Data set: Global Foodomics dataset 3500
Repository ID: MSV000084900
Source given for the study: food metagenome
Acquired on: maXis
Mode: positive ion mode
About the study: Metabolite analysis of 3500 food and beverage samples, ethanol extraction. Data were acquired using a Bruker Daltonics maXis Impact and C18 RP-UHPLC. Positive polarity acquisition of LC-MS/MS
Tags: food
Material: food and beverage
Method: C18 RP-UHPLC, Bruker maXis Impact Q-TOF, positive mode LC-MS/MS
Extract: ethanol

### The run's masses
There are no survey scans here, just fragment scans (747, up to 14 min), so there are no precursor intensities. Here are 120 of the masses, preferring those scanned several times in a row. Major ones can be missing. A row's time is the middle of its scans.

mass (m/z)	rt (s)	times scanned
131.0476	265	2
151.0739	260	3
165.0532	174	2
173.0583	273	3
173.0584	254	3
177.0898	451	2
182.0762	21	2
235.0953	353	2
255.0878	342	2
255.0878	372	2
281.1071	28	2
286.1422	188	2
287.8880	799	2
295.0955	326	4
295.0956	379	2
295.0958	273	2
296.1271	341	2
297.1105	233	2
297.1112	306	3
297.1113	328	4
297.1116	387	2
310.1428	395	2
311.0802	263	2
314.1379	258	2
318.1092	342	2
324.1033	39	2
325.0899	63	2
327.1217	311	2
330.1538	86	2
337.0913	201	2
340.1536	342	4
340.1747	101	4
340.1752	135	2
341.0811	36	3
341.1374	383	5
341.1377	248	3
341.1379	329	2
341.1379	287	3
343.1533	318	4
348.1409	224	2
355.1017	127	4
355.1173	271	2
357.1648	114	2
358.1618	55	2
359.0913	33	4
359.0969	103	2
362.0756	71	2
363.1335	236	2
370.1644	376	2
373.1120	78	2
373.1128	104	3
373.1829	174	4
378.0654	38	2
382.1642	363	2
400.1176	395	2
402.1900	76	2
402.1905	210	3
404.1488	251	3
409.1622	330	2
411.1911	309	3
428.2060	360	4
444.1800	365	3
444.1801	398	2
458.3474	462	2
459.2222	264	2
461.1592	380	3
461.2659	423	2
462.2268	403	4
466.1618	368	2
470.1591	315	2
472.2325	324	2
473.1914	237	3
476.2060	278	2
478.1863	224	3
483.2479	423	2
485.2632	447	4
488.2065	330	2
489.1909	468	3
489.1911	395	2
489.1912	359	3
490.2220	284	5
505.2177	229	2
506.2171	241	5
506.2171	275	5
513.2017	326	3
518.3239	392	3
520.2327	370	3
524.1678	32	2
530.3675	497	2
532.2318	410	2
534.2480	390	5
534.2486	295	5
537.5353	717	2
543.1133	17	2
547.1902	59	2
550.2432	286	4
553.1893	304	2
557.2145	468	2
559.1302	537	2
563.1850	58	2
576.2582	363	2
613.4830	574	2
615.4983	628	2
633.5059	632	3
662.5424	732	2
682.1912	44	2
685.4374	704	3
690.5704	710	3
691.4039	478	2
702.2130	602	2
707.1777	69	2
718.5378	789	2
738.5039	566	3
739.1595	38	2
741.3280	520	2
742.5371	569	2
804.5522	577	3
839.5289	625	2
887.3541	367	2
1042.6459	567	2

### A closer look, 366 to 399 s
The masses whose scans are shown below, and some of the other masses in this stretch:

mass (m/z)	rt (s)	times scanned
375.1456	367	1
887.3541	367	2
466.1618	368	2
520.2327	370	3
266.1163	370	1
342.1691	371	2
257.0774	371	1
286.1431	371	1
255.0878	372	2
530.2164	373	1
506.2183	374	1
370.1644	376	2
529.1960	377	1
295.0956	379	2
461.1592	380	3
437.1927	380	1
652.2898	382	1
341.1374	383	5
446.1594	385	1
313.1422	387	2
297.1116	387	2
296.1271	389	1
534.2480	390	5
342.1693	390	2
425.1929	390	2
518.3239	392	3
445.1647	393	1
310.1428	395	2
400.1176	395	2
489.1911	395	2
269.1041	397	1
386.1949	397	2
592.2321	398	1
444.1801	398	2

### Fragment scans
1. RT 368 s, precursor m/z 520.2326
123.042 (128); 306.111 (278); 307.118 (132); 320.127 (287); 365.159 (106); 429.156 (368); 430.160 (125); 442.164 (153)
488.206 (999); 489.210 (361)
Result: Ranked ion formulas (unconfirmed): C27H38NO7S+, score 0.13. Mass differences fit CH4O to 488.206.

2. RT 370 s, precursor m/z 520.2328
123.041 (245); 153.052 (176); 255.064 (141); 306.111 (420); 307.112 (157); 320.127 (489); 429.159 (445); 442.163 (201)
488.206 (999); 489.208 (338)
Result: Ranked ion formulas (unconfirmed): C27H38NO7S+, score 0.16. Mass differences fit CH4O to 488.206.

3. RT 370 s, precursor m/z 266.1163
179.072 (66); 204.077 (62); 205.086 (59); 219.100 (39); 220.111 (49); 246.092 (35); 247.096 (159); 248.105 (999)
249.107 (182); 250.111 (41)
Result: Ion C17H16NO2+, likely [M+H]+ of C17H15NO2; structure open.
Peak formulas, by exact mass:
m/z 204.077 C15H10N+ loss of C2H6O2
m/z 220.111 C16H14N+ loss of CH2O2
m/z 248.105 C17H14NO+ loss of H2O

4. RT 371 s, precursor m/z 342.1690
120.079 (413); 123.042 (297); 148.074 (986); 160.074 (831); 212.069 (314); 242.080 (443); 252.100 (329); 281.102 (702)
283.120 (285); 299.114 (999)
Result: Composition C20H24NO4+; not identified further.
Peak formulas, by exact mass:
m/z 120.079 C8H10N+
m/z 148.074 C9H10NO+
m/z 160.074 C10H10NO+
m/z 212.069 C13H10NO2+
m/z 242.080 C14H12NO3+
m/z 252.100 C16H14NO2+ loss of C4H10O2

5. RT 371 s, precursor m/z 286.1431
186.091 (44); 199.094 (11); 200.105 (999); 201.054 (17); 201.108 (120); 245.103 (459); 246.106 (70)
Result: Best ion formula, uncertain: C17H20NO3+.
Peak formulas, by exact mass:
m/z 186.091 C12H12NO+
m/z 200.105 C13H14NO+ loss of C4H6O2

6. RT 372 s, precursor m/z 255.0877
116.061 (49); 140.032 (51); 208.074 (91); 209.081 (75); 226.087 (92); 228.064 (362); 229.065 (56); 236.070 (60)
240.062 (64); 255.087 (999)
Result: Ranked ion formulas (unconfirmed): C12H16ClN2O2+, score 0.62. Top candidate: [M+H]+ of C12H15ClN2O2. Mass differences fit CH2O2 to 209.081.

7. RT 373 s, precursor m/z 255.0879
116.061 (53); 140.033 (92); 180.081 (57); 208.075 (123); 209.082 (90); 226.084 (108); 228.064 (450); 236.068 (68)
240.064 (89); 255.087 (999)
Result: Ranked ion formulas (unconfirmed): C12H16ClN2O2+, score 0.53; C11H16N2O3P+, score 0.11. Top candidate: [M+H]+ of C12H15ClN2O2. Mass differences fit CH2O2 to 209.082.

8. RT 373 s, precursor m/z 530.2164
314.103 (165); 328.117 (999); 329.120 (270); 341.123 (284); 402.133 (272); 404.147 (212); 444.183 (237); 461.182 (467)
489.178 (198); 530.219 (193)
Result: Ranked ion formulas (unconfirmed): C24H36NO12+, score 0.08.

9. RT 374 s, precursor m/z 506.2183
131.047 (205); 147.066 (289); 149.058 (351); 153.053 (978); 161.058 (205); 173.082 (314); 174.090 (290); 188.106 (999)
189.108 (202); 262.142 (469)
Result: Ranked ion formulas (unconfirmed): C22H36NO12+, score 0.26; C29H32NO7+, score 0.09.

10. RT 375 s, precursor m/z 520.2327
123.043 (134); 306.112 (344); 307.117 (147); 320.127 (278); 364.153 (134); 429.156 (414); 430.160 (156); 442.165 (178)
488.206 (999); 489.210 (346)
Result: Ranked ion formulas (unconfirmed): C27H38NO7S+, score 0.15. Mass differences fit CH4O to 488.206.

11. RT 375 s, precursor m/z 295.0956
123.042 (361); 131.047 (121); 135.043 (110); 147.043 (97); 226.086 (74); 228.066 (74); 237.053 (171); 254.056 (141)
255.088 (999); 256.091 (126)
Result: Composition C18H15O4+; not identified further. This scan alone may not settle the call. Much of the strong signal is not assigned to this ion.

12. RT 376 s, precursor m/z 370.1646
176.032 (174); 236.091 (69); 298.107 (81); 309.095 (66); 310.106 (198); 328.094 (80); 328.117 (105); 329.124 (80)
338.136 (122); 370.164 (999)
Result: Ranked ion formulas (unconfirmed): C18H28NO5S+, score 0.13. Mass differences fit CH4O to 338.136, C3H6 to 328.117.

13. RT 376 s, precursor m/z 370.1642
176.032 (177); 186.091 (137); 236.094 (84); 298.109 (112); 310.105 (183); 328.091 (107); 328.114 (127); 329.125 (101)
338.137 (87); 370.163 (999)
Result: Mass differences fit CH4O to 338.137, C3H6 to 328.114.

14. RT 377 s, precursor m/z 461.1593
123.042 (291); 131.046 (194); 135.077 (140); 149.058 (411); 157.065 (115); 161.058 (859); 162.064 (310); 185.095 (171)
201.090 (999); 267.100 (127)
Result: Best ion formula, uncertain: C27H25O7+.
Peak formulas, by exact mass:
m/z 135.077 C9H11O+
m/z 149.058 C9H9O2+
m/z 157.065 C11H9O+
m/z 161.058 C10H9O2+
m/z 185.095 C13H13O+
m/z 201.090 C13H13O2+
m/z 267.100 C17H15O3+

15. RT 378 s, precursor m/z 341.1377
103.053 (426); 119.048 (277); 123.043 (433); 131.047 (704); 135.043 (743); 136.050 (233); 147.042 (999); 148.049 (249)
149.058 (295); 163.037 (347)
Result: Composition C20H21O5+; not identified further.
Peak formulas, by exact mass:
m/z 103.053 C8H7+
m/z 119.048 C8H7O+
m/z 135.043 C8H7O2+
m/z 147.042 C9H7O2+
m/z 149.058 C9H9O2+
m/z 163.037 C9H7O3+

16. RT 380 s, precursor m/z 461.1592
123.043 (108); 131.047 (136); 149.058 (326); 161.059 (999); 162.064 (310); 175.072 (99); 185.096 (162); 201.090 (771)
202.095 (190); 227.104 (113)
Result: Best ion formula, uncertain: C27H25O7+.
Peak formulas, by exact mass:
m/z 149.058 C9H9O2+
m/z 161.059 C10H9O2+
m/z 175.072 C11H11O2+
m/z 185.096 C13H13O+
m/z 201.090 C13H13O2+
m/z 227.104 C15H15O2+

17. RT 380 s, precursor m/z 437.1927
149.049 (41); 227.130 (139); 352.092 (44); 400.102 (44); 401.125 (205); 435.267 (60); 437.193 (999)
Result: Best ion formula, uncertain: C24H30NaO6+. This scan alone may not settle the call.

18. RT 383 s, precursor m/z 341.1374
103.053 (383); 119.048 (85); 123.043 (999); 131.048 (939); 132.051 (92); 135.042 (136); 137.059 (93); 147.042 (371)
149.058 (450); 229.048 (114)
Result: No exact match. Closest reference: hirsutanone, O=C(C=CCCc1ccc(O)c(O)c1)CCc1ccc(O)c(O)c1 ([M+H]+ 329.1384), shifted by +12.0000 (+C). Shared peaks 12, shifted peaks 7. So [M+H]+ of C20H20O5. The scaffold is a hypothesis.
Peak formulas, by exact mass:
m/z 103.053 C8H7+
m/z 119.048 C8H7O+
m/z 135.042 C8H7O2+
m/z 147.042 C9H7O2+
m/z 149.058 C9H9O2+

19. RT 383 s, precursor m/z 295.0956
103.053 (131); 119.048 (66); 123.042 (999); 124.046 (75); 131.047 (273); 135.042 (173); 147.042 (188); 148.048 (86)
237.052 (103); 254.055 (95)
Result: Composition C18H15O4+; not identified further.
Peak formulas, by exact mass:
m/z 103.053 C8H7+
m/z 119.048 C8H7O+
m/z 135.042 C8H7O2+
m/z 147.042 C9H7O2+
m/z 237.052 C15H9O3+ loss of C3H6O

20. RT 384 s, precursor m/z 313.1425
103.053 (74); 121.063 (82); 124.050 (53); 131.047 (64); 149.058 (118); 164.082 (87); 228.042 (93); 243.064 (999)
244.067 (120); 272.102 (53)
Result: Composition C19H21O4+; not identified further.
Peak formulas, by exact mass:
m/z 103.053 C8H7+
m/z 121.063 C8H9O+
m/z 149.058 C9H9O2+
m/z 243.064 C14H11O4+ loss of C5H10

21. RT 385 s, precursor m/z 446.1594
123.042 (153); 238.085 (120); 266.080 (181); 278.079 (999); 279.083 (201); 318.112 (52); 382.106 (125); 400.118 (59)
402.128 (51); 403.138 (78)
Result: Best ion formula, uncertain: C26H24NO6+.
Peak formulas, by exact mass:
m/z 238.085 C15H12NO2+
m/z 266.080 C16H12NO3+
m/z 278.079 C17H12NO3+
m/z 318.112 C20H16NO3+
m/z 382.106 C24H16NO4+
m/z 400.118 C24H18NO5+ loss of C2H6O
m/z 402.128 C24H20NO5+ loss of C2H4O
Chance of each structure for C26H23NO6 [M+H]+:
COc1ccc(C=C(C(=O)c2cc(OC)c(OC)c(OC)c2)c2nc3ccccc3o2)cc1: 0.08
COc1ccc(C(=O)C(=Cc2cc(OC)c(OC)cc2OC)c2nc3ccccc3o2)cc1: 0.07
something else: 0.85

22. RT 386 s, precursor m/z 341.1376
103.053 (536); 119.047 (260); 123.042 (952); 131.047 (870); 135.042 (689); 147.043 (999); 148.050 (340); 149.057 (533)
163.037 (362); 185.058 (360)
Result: Composition C20H21O5+; not identified further.
Peak formulas, by exact mass:
m/z 103.053 C8H7+
m/z 119.047 C8H7O+
m/z 135.042 C8H7O2+
m/z 147.043 C9H7O2+
m/z 149.057 C9H9O2+
m/z 163.037 C9H7O3+
m/z 185.058 C12H9O2+

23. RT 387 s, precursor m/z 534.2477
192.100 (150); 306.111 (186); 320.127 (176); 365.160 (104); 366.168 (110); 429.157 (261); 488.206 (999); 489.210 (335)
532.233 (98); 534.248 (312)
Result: Best ion formula, uncertain: C31H36NO7+.
Peak formulas, by exact mass:
m/z 192.100 C11H14NO2+
m/z 306.111 C19H16NO3+
m/z 320.127 C20H18NO3+
m/z 366.168 C22H24NO4+
m/z 488.206 C29H30NO6+ loss of C2H6O
m/z 534.248 precursor

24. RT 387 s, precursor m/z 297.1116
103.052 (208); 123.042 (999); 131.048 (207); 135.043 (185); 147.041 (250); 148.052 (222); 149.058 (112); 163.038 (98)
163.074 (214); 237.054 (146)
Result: Best ion formula, uncertain: C18H17O4+.
Peak formulas, by exact mass:
m/z 103.052 C8H7+
m/z 135.043 C8H7O2+
m/z 147.041 C9H7O2+
m/z 149.058 C9H9O2+
m/z 163.038 C9H7O3+
m/z 163.074 C10H11O2+
m/z 237.054 C15H9O3+ loss of C3H8O

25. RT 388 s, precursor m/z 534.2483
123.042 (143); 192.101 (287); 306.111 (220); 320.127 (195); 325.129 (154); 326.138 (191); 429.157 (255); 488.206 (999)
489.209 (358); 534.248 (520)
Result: Best ion formula, uncertain: C31H36NO7+.
Peak formulas, by exact mass:
m/z 192.101 C11H14NO2+
m/z 306.111 C19H16NO3+
m/z 320.127 C20H18NO3+
m/z 326.138 C19H20NO4+
m/z 488.206 C29H30NO6+ loss of C2H6O
m/z 534.248 precursor

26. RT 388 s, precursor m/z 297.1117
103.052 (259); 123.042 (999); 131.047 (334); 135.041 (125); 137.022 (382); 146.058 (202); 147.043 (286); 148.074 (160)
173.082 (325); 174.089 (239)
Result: Composition C18H17O4+; not identified further.
Peak formulas, by exact mass:
m/z 103.052 C8H7+
m/z 135.041 C8H7O2+
m/z 137.022 C7H5O3+
m/z 147.043 C9H7O2+

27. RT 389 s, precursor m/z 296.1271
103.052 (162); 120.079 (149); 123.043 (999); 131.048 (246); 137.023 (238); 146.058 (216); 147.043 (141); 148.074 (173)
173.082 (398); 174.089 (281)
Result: Ion C18H18NO3+, likely [M+H]+ of C18H17NO3; structure open.
Peak formulas, by exact mass:
m/z 103.052 C8H7+
m/z 120.079 C8H10N+
m/z 137.023 C7H5O3+
m/z 146.058 C9H8NO+
m/z 147.043 C9H7O2+
m/z 148.074 C9H10NO+
m/z 174.089 C11H12NO+

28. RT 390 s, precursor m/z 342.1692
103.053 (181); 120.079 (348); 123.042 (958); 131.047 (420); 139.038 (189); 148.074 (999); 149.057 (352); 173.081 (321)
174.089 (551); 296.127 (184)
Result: Composition C20H24NO4+; not identified further.
Peak formulas, by exact mass:
m/z 103.053 C8H7+
m/z 120.079 C8H10N+
m/z 139.038 C7H7O3+
m/z 148.074 C9H10NO+
m/z 149.057 C9H9O2+
m/z 174.089 C11H12NO+
m/z 296.127 C18H18NO3+ loss of C2H6O

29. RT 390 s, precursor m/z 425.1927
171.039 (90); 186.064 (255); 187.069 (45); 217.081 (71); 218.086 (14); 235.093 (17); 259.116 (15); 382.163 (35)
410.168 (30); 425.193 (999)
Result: Ion C23H30NaO6+, likely [M+Na]+ of C23H30O6; structure open. Likely class: Benzene and substituted derivatives.
Peak formulas, by exact mass:
m/z 171.039 C9H8NaO2+
m/z 217.081 C11H14NaO3+
m/z 259.116 C12H19O6+
m/z 425.193 precursor
Chance of each structure for C23H30O6 [M+Na]+:
CC=Cc1ccc(OC(C)C(OC)c2cc(OC)c(OC)c(OC)c2)c(OC)c1 (in silico): 0.13
C=CCc1cc(OC)c(OC(C)Cc2cc(OC)c(OC)c(OC)c2)c(OC)c1: 0.08
something else: 0.79

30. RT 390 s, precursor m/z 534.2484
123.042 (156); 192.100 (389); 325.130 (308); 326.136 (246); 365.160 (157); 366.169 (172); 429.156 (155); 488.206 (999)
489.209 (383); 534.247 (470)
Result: Best ion formula, uncertain: C31H36NO7+.
Peak formulas, by exact mass:
m/z 192.100 C11H14NO2+
m/z 326.136 C19H20NO4+
m/z 366.169 C22H24NO4+
m/z 488.206 C29H30NO6+ loss of C2H6O
m/z 534.247 precursor

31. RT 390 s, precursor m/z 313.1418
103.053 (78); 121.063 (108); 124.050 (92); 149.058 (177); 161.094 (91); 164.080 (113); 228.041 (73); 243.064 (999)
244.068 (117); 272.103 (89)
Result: Composition C19H21O4+; not identified further.
Peak formulas, by exact mass:
m/z 103.053 C8H7+
m/z 121.063 C8H9O+
m/z 149.058 C9H9O2+
m/z 161.094 C11H13O+
m/z 243.064 C14H11O4+ loss of C5H10

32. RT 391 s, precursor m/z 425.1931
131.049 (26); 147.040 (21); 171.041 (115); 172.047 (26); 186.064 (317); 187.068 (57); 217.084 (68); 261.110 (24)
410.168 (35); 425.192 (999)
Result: Ion C23H30NaO6+, likely [M+Na]+ of C23H30O6; structure open. Likely class: Benzene and substituted derivatives.
Peak formulas, by exact mass:
m/z 147.040 C7H8NaO2+
m/z 217.084 C13H13O3+
m/z 425.192 precursor
Chance of each structure for C23H30O6 [M+Na]+:
CC=Cc1ccc(OC(C)C(OC)c2cc(OC)c(OC)c(OC)c2)c(OC)c1 (in silico): 0.13
C=CCc1cc(OC)c(OC(C)Cc2cc(OC)c(OC)c(OC)c2)c(OC)c1: 0.08
something else: 0.79

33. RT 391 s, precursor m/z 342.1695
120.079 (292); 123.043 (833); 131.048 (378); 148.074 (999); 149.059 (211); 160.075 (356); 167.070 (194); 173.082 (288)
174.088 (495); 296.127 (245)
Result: Composition C20H24NO4+; not identified further.
Peak formulas, by exact mass:
m/z 120.079 C8H10N+
m/z 148.074 C9H10NO+
m/z 149.059 C9H9O2+
m/z 160.075 C10H10NO+
m/z 167.070 C9H11O3+
m/z 174.088 C11H12NO+
m/z 296.127 C18H18NO3+ loss of C2H6O

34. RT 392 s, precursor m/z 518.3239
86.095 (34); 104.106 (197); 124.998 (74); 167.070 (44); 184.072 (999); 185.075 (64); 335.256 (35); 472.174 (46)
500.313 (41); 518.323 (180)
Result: lysophosphatidylcholine; LPC 18:3; C26H48NO7P; [M+H]+. The chain is known only by its carbons and double bonds.
Peak formulas, by exact mass:
m/z 104.106 C5H14NO+
m/z 124.998 C2H6O4P+
m/z 167.070 C9H11O3+
m/z 500.313 C26H47NO6P+ loss of H2O
m/z 518.323 precursor

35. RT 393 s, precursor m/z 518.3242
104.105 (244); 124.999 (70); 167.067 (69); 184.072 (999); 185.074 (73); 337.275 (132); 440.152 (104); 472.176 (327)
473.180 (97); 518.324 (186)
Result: LPC 18:3, C26H48NO7P, [M+H]+; lysophosphatidylcholine by its class-specific fragments. Double-bond position and branching are not determined.
Peak formulas, by exact mass:
m/z 104.105 C5H14NO+
m/z 124.999 C2H6O4P+
m/z 167.067 C9H11O3+
m/z 518.324 precursor

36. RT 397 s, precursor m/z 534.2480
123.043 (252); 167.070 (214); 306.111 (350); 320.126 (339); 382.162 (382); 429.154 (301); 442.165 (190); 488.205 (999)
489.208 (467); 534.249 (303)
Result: Best ion formula, uncertain: C31H36NO7+.
Peak formulas, by exact mass:
m/z 167.070 C9H11O3+
m/z 306.111 C19H16NO3+
m/z 320.126 C20H18NO3+
m/z 382.162 C22H24NO5+
m/z 488.205 C29H30NO6+ loss of C2H6O
m/z 534.249 precursor

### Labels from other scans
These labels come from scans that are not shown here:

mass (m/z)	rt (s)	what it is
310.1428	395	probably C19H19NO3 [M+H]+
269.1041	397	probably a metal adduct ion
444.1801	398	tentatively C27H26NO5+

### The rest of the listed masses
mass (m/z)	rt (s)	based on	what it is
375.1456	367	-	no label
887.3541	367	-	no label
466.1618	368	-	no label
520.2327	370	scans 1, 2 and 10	no label
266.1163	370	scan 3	probably C17H15NO2 [M+H]+
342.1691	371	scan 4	C20H24NO4+
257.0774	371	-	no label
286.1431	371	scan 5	tentatively C17H20NO3+
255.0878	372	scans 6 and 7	no label
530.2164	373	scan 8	no label
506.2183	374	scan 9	no label
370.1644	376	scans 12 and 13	no label
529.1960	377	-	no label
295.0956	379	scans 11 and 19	probably C18H15O4+ (the spectrum may be mixed)
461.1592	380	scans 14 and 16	tentatively C27H25O7+
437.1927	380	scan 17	tentatively C24H30NaO6+
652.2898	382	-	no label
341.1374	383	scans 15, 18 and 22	probably C20H20O5 [M+H]+
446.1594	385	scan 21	tentatively C26H24NO6+
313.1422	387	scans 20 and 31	C19H21O4+
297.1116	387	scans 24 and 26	tentatively C18H17O4+
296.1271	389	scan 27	probably C18H17NO3 [M+H]+
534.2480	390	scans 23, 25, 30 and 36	tentatively C31H36NO7+
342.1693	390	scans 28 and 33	C20H24NO4+
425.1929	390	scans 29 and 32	probably C23H30O6 [M+Na]+
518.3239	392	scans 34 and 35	LPC 18:3, C26H48NO7P [M+H]+
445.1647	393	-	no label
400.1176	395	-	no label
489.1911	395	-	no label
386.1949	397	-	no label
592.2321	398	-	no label